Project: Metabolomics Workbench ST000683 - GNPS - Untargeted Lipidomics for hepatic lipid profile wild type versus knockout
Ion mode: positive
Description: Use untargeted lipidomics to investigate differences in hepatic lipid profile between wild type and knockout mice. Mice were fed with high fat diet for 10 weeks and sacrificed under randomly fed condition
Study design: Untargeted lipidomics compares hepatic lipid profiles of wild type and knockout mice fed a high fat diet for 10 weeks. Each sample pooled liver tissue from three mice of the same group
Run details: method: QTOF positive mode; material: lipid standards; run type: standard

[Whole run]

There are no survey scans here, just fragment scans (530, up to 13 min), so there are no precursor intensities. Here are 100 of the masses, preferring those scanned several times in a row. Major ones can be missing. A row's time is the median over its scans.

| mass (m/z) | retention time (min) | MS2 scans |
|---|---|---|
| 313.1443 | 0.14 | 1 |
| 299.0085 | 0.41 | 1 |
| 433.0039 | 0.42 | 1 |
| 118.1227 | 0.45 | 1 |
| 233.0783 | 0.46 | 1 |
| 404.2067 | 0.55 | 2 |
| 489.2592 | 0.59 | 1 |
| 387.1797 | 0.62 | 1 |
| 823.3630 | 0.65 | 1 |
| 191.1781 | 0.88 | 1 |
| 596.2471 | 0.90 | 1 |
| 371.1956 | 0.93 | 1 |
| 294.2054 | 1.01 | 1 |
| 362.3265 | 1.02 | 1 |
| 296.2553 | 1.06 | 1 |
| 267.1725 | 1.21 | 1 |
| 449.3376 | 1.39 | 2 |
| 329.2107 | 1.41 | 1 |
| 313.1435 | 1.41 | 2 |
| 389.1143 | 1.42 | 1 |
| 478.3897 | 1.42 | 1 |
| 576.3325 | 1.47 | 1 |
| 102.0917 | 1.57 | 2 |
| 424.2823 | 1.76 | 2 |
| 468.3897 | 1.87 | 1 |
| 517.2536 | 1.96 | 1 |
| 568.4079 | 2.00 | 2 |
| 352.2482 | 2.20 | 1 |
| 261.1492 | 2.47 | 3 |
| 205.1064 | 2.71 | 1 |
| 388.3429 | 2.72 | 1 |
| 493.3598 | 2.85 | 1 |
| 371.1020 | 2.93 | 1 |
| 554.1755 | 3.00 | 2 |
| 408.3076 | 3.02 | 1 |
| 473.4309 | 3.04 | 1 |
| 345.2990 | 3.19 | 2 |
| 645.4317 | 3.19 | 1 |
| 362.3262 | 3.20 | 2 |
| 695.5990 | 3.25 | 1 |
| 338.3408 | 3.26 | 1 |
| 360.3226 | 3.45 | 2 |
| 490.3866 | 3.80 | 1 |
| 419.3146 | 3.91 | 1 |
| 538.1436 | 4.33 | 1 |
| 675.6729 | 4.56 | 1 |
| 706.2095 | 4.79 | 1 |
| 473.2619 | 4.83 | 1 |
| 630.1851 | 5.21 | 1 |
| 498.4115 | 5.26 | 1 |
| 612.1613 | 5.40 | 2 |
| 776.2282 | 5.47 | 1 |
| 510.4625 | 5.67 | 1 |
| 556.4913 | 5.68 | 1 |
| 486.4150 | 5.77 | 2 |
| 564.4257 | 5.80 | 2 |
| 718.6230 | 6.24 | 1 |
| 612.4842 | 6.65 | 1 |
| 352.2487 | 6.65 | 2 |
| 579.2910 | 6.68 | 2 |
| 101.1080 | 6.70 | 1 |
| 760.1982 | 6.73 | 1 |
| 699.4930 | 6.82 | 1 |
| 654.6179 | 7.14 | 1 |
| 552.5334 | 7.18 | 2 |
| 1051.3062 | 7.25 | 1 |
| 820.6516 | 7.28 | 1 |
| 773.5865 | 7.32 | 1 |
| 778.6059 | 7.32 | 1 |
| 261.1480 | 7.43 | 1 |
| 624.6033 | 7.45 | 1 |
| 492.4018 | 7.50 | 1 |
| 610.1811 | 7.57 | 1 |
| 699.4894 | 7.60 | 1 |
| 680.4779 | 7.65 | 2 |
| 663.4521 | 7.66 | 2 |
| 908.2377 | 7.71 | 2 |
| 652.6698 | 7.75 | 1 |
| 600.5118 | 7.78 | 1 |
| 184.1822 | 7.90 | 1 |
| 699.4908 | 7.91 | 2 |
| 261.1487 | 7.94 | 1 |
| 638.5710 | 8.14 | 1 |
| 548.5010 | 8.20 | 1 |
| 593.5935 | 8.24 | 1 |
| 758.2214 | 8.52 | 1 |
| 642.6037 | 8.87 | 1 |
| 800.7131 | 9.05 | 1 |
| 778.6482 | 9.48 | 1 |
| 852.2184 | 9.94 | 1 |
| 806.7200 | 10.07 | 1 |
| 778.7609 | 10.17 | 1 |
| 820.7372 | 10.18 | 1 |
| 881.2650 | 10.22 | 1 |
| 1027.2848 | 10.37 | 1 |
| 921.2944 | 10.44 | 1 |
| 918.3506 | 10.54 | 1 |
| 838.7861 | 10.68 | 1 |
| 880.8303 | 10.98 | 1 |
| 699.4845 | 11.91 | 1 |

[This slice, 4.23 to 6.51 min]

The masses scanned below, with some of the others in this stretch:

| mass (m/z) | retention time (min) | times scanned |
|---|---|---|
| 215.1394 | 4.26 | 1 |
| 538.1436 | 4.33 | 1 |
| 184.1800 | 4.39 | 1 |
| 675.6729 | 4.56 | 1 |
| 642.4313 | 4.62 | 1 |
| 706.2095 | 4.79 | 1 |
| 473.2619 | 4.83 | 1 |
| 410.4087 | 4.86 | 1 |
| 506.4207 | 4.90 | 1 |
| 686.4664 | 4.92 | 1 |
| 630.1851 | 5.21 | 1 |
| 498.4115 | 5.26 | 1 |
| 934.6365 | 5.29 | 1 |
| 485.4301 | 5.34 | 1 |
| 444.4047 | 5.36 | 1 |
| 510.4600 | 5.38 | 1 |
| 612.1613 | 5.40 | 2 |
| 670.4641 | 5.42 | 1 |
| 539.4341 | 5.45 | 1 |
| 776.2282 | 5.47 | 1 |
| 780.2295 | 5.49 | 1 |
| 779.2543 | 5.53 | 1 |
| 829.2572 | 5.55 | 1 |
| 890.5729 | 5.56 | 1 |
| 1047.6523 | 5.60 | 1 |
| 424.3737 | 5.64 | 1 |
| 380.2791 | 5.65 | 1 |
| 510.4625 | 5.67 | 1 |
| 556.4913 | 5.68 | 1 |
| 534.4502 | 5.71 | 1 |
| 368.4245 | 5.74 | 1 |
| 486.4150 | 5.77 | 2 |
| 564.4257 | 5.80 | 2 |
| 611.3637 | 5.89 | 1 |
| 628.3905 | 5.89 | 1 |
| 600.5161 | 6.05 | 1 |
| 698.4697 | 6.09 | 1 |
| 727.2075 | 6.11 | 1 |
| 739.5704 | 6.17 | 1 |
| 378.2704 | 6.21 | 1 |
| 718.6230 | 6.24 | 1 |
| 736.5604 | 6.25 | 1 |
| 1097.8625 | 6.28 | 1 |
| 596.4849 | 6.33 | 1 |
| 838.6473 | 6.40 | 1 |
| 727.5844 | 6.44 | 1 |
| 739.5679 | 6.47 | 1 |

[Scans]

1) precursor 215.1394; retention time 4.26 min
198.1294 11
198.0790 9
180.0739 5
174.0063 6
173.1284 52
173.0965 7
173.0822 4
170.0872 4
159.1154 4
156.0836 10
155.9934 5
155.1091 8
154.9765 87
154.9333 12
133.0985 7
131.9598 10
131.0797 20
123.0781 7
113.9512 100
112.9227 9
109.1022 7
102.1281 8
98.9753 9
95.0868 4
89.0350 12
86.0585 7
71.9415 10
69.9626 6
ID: Losses from the precursor: C2H2O to 173.1284. Low-mass fragments fit 102.1281 C6H16N+.

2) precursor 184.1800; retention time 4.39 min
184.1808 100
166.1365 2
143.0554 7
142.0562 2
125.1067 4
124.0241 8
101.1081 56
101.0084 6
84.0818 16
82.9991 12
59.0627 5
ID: Ion formula probably C10H22N3+. The call may need more than this one scan.
Annotated peaks:
m/z 184.1808 C10H22N3+ (precursor)
m/z 125.1067 C7H13N2+ loss of C3H9N
m/z 101.1081 C5H13N2+ loss of C5H9N

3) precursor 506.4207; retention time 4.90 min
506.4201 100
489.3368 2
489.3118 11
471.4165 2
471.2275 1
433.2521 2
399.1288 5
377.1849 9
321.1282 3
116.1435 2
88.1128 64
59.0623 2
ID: Tentative formulas, best first: C31H56NO4+ 0.09. Low-mass fragments fit 88.1128 C5H14N+.

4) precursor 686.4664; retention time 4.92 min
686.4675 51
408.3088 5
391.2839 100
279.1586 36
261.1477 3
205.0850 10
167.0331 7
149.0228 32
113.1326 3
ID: Tentative formulas, best first: C40H64NO8+ 0.11.

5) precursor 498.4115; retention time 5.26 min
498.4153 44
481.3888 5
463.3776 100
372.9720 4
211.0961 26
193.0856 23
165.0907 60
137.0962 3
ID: Likely formula C29H52O5 ([M+NH4]+, ion C29H56NO5+).
Annotated peaks:
m/z 498.4153 C29H56NO5+ (precursor)
m/z 481.3888 C29H53O5+ loss of NH3
m/z 463.3776 C29H51O4+ loss of H2O + NH3
m/z 211.0961 C11H15O4+
m/z 193.0856 C11H13O3+
m/z 165.0907 C10H13O2+

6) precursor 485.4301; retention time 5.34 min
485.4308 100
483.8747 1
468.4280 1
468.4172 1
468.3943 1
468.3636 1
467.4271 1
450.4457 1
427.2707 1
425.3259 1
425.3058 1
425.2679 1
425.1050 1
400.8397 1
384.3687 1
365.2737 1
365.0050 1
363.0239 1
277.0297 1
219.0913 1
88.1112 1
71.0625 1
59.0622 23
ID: The ion is C28H57N2O4+. This ion alone may not settle the call.

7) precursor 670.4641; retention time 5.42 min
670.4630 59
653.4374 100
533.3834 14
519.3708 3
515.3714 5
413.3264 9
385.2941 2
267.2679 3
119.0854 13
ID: Likely formula C40H60O7 ([M+NH4]+, ion C40H64NO7+).
Annotated peaks:
m/z 670.4630 C40H64NO7+ (precursor)
m/z 653.4374 C40H61O7+ loss of NH3
m/z 533.3834 C32H53O6+ loss of C8H11NO
m/z 515.3714 C32H51O5+ loss of C8H13NO2
m/z 413.3264 C24H45O5+
m/z 119.0854 C9H11+

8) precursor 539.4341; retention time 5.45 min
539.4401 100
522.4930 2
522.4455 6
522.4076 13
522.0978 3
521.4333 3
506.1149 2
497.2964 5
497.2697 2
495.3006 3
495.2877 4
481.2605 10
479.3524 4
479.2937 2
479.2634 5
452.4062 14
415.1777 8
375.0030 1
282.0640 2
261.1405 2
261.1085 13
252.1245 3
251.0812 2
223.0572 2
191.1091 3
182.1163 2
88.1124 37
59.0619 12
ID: Losses from the precursor: NH3 to 522.4076. Low-mass fragments fit 88.1124 C5H14N+.

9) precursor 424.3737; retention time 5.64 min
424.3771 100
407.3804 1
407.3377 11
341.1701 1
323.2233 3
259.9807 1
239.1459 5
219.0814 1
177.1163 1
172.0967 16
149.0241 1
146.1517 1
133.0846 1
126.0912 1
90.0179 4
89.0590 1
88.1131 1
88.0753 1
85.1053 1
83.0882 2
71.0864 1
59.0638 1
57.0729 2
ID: Low-mass fragments fit 89.0590 C4H9O2+, 71.0864 C5H11+.

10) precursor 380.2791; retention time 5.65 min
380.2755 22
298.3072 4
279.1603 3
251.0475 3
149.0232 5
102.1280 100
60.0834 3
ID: Tentative formulas, best first: C22H38NO4+ 0.77. Top candidate: [M+H]+ of C22H37NO4. Assuming C22H38NO4+: peaks explained: 149.0232 C8H5O3+, 102.1280 C6H16N+.

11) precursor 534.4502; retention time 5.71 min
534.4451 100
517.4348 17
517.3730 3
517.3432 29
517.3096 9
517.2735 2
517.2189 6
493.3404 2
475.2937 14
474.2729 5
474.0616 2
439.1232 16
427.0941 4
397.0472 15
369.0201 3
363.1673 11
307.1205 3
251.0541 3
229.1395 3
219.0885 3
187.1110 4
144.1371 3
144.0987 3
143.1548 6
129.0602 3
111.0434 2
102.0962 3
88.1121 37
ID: Low-mass fragments fit 143.1548 C8H19N2+, 88.1121 C5H14N+.

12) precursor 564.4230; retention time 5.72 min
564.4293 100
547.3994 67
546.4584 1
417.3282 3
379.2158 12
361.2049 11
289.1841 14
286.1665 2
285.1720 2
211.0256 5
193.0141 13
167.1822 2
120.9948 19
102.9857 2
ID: Tentatively Propanoic acid, 3,3'-sulfonylbis-, didodecyl ester, CCCCCCCCCCCCOC(=O)CCS(=O)(=O)CCC(=O)OCCCCCCCCCCCC or a related isomer (C30H58O6S, [M+NH4]+).
Annotated peaks:
m/z 564.4293 C30H62NO6S+ (precursor)
m/z 547.3994 C30H59O6S+ loss of NH3
m/z 379.2158 C18H35O6S+ loss of C12H27N
m/z 289.1841 C15H29O3S+
m/z 211.0256 C6H11O6S+
m/z 120.9948 C3H5O3S+

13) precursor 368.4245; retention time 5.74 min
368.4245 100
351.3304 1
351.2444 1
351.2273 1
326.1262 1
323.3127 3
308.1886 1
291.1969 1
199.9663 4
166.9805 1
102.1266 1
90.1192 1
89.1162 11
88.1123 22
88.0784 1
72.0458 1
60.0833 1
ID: Ion formula probably C25H54N+.
Possible structures for C25H54N [M]+ (probability):
icosyl-dimethyl-propylazanium, CCCCCCCCCCCCCCCCCCCC[N+](C)(C)CCC: 41%
other: 59%
Annotated peaks:
m/z 368.4245 C25H54N+ (precursor)
m/z 88.1123 C5H14N+

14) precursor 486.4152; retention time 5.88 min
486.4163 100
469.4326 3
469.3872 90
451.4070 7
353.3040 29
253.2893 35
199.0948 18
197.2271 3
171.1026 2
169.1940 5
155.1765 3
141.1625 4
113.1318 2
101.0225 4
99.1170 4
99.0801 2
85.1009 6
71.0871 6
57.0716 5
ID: Likely formula C28H52O5 ([M+NH4]+, ion C28H56NO5+).
Annotated peaks:
m/z 486.4163 C28H56NO5+ (precursor)
m/z 469.3872 C28H53O5+ loss of NH3
m/z 353.3040 C22H41O3+ loss of C6H15NO2
m/z 253.2893 C18H37+
m/z 199.0948 C10H15O4+
m/z 169.1940 C12H25+
m/z 141.1625 C10H21+
m/z 101.0225 C4H5O3+
m/z 99.1170 C7H15+
m/z 85.1009 C6H13+

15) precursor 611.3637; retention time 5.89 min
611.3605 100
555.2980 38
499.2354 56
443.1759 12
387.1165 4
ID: Ion formula probably C40H52O3P+. Class: Benzene and substituted derivatives.
Possible structures for C40H51O3P [M+H]+ (probability):
CC(C)(C)c1ccc(OP(Oc2ccc(-c3ccccc3)cc2)Oc2ccc(C(C)(C)C)cc2C(C)(C)C)c(C(C)(C)C)c1 (in silico): 10%
other: 90%
Annotated peaks:
m/z 611.3605 C40H52O3P+ (precursor)
m/z 555.2980 C36H44O3P+ loss of C4H8
m/z 499.2354 C32H36O3P+ loss of C8H16
m/z 443.1759 C28H28O3P+ loss of C12H24
m/z 387.1165 C24H20O3P+

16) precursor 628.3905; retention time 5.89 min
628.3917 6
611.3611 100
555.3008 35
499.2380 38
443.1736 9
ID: Tentative formulas, best first: C29H58NO13+ 0.60. Top candidate: [M+NH4]+ of C29H54O13. Assuming C29H58NO13+: fragment formulas: 611.3611 C29H55O13+, 555.3008 C25H47O13+, 499.2380 C21H39O13+, 443.1736 C17H31O13+. Losses from the precursor: NH3 to 611.3611.

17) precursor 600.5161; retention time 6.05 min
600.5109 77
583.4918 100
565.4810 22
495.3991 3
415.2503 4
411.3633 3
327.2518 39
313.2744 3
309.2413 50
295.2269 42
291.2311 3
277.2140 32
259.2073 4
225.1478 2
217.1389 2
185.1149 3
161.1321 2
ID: Tentative formulas, best first: C35H70NO6+ 0.78. Top candidate: [M+NH4]+ of C35H66O6. Assuming C35H70NO6+: assigned ions: 583.4918 C35H67O6+, 565.4810 C35H65O5+, 327.2518 C19H35O4+, 309.2413 C19H33O3+, 295.2269 C18H31O3+, 277.2140 C18H29O2+. Losses from the precursor: NH3 to 583.4918, H2O + NH3 to 565.4810.

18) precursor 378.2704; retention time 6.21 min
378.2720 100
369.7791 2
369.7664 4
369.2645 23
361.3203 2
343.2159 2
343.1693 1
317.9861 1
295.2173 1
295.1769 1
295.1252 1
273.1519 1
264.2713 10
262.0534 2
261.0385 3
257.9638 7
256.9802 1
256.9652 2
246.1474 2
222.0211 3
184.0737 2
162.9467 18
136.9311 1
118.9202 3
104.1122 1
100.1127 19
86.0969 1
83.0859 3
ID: Low-mass fragments fit 100.1127 C6H14N+, 86.0969 C5H12N+, 83.0859 C6H11+.

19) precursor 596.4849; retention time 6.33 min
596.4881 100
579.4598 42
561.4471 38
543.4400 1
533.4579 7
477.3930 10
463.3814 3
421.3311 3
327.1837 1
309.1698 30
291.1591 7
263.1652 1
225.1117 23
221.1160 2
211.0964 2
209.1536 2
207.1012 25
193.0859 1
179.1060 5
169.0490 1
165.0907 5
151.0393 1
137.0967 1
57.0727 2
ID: Ion formula probably C35H66NO6+.
Annotated peaks:
m/z 596.4881 C35H66NO6+ (precursor)
m/z 579.4598 C35H63O6+ loss of NH3
m/z 561.4471 C35H61O5+ loss of H2O + NH3
m/z 533.4579 C34H61O4+ loss of CH5NO2
m/z 477.3930 C30H53O4+ loss of C5H13NO2
m/z 421.3311 C26H45O4+ loss of C9H21NO2
m/z 309.1698 C17H25O5+
m/z 291.1591 C17H23O4+
m/z 225.1117 C12H17O4+
m/z 221.1160 C13H17O3+
m/z 211.0964 C11H15O4+
m/z 209.1536 C13H21O2+
m/z 207.1012 C12H15O3+
m/z 179.1060 C11H15O2+
m/z 165.0907 C10H13O2+

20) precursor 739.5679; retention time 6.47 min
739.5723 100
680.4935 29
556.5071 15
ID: Likely formula C40H81N2O6P ([M+Na]+, ion C40H81N2NaO6P+). Class: Sphingolipids.
Annotated peaks:
m/z 739.5723 C40H81N2NaO6P+ (precursor)
m/z 680.4935 C37H72NNaO6P+ loss of C3H9N

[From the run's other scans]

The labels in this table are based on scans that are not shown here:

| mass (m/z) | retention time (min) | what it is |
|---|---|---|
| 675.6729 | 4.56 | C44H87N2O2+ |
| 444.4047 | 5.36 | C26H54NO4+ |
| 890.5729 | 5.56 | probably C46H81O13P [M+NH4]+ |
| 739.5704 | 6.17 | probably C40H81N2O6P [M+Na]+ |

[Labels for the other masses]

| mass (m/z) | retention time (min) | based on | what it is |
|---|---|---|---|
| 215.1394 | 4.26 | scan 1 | unassigned |
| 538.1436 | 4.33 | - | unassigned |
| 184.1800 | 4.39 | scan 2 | tentatively C10H22N3+ |
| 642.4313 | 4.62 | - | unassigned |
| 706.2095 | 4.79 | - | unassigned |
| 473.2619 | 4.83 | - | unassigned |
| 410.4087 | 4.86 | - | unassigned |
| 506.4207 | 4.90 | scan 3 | unassigned |
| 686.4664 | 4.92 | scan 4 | unassigned |
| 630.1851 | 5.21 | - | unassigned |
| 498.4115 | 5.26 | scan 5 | probably C29H52O5 [M+NH4]+ |
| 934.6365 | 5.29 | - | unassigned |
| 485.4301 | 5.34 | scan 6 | probably C28H57N2O4+ |
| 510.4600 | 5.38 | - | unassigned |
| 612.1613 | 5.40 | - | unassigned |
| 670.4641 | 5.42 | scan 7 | probably C40H60O7 [M+NH4]+ |
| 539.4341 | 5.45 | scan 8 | unassigned |
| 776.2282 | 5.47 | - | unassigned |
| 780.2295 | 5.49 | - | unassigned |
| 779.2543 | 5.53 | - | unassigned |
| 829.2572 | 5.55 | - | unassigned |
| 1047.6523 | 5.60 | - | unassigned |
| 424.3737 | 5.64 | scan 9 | unassigned |
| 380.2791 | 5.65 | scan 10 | unassigned |
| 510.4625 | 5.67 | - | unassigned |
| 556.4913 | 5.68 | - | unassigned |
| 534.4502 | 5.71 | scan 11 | unassigned |
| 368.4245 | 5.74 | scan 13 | tentatively C25H54N+ |
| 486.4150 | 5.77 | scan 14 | probably C28H52O5 [M+NH4]+ |
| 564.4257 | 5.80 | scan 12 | tentatively Propanoic acid, 3,3'-sulfonylbis-, didodecyl ester or an isomer, C30H58O6S [M+NH4]+, usually a lab contaminant |
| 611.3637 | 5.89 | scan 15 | tentatively C40H52O3P+ |
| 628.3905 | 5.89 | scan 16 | unassigned |
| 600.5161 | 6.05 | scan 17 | unassigned |
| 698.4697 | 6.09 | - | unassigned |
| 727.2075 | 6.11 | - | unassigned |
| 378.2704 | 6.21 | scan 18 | unassigned |
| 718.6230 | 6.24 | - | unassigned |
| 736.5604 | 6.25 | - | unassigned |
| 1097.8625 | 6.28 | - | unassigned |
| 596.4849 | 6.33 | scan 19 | tentatively C35H66NO6+ |
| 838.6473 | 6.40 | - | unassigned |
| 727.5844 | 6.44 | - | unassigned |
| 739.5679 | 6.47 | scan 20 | probably C40H81N2O6P [M+Na]+ |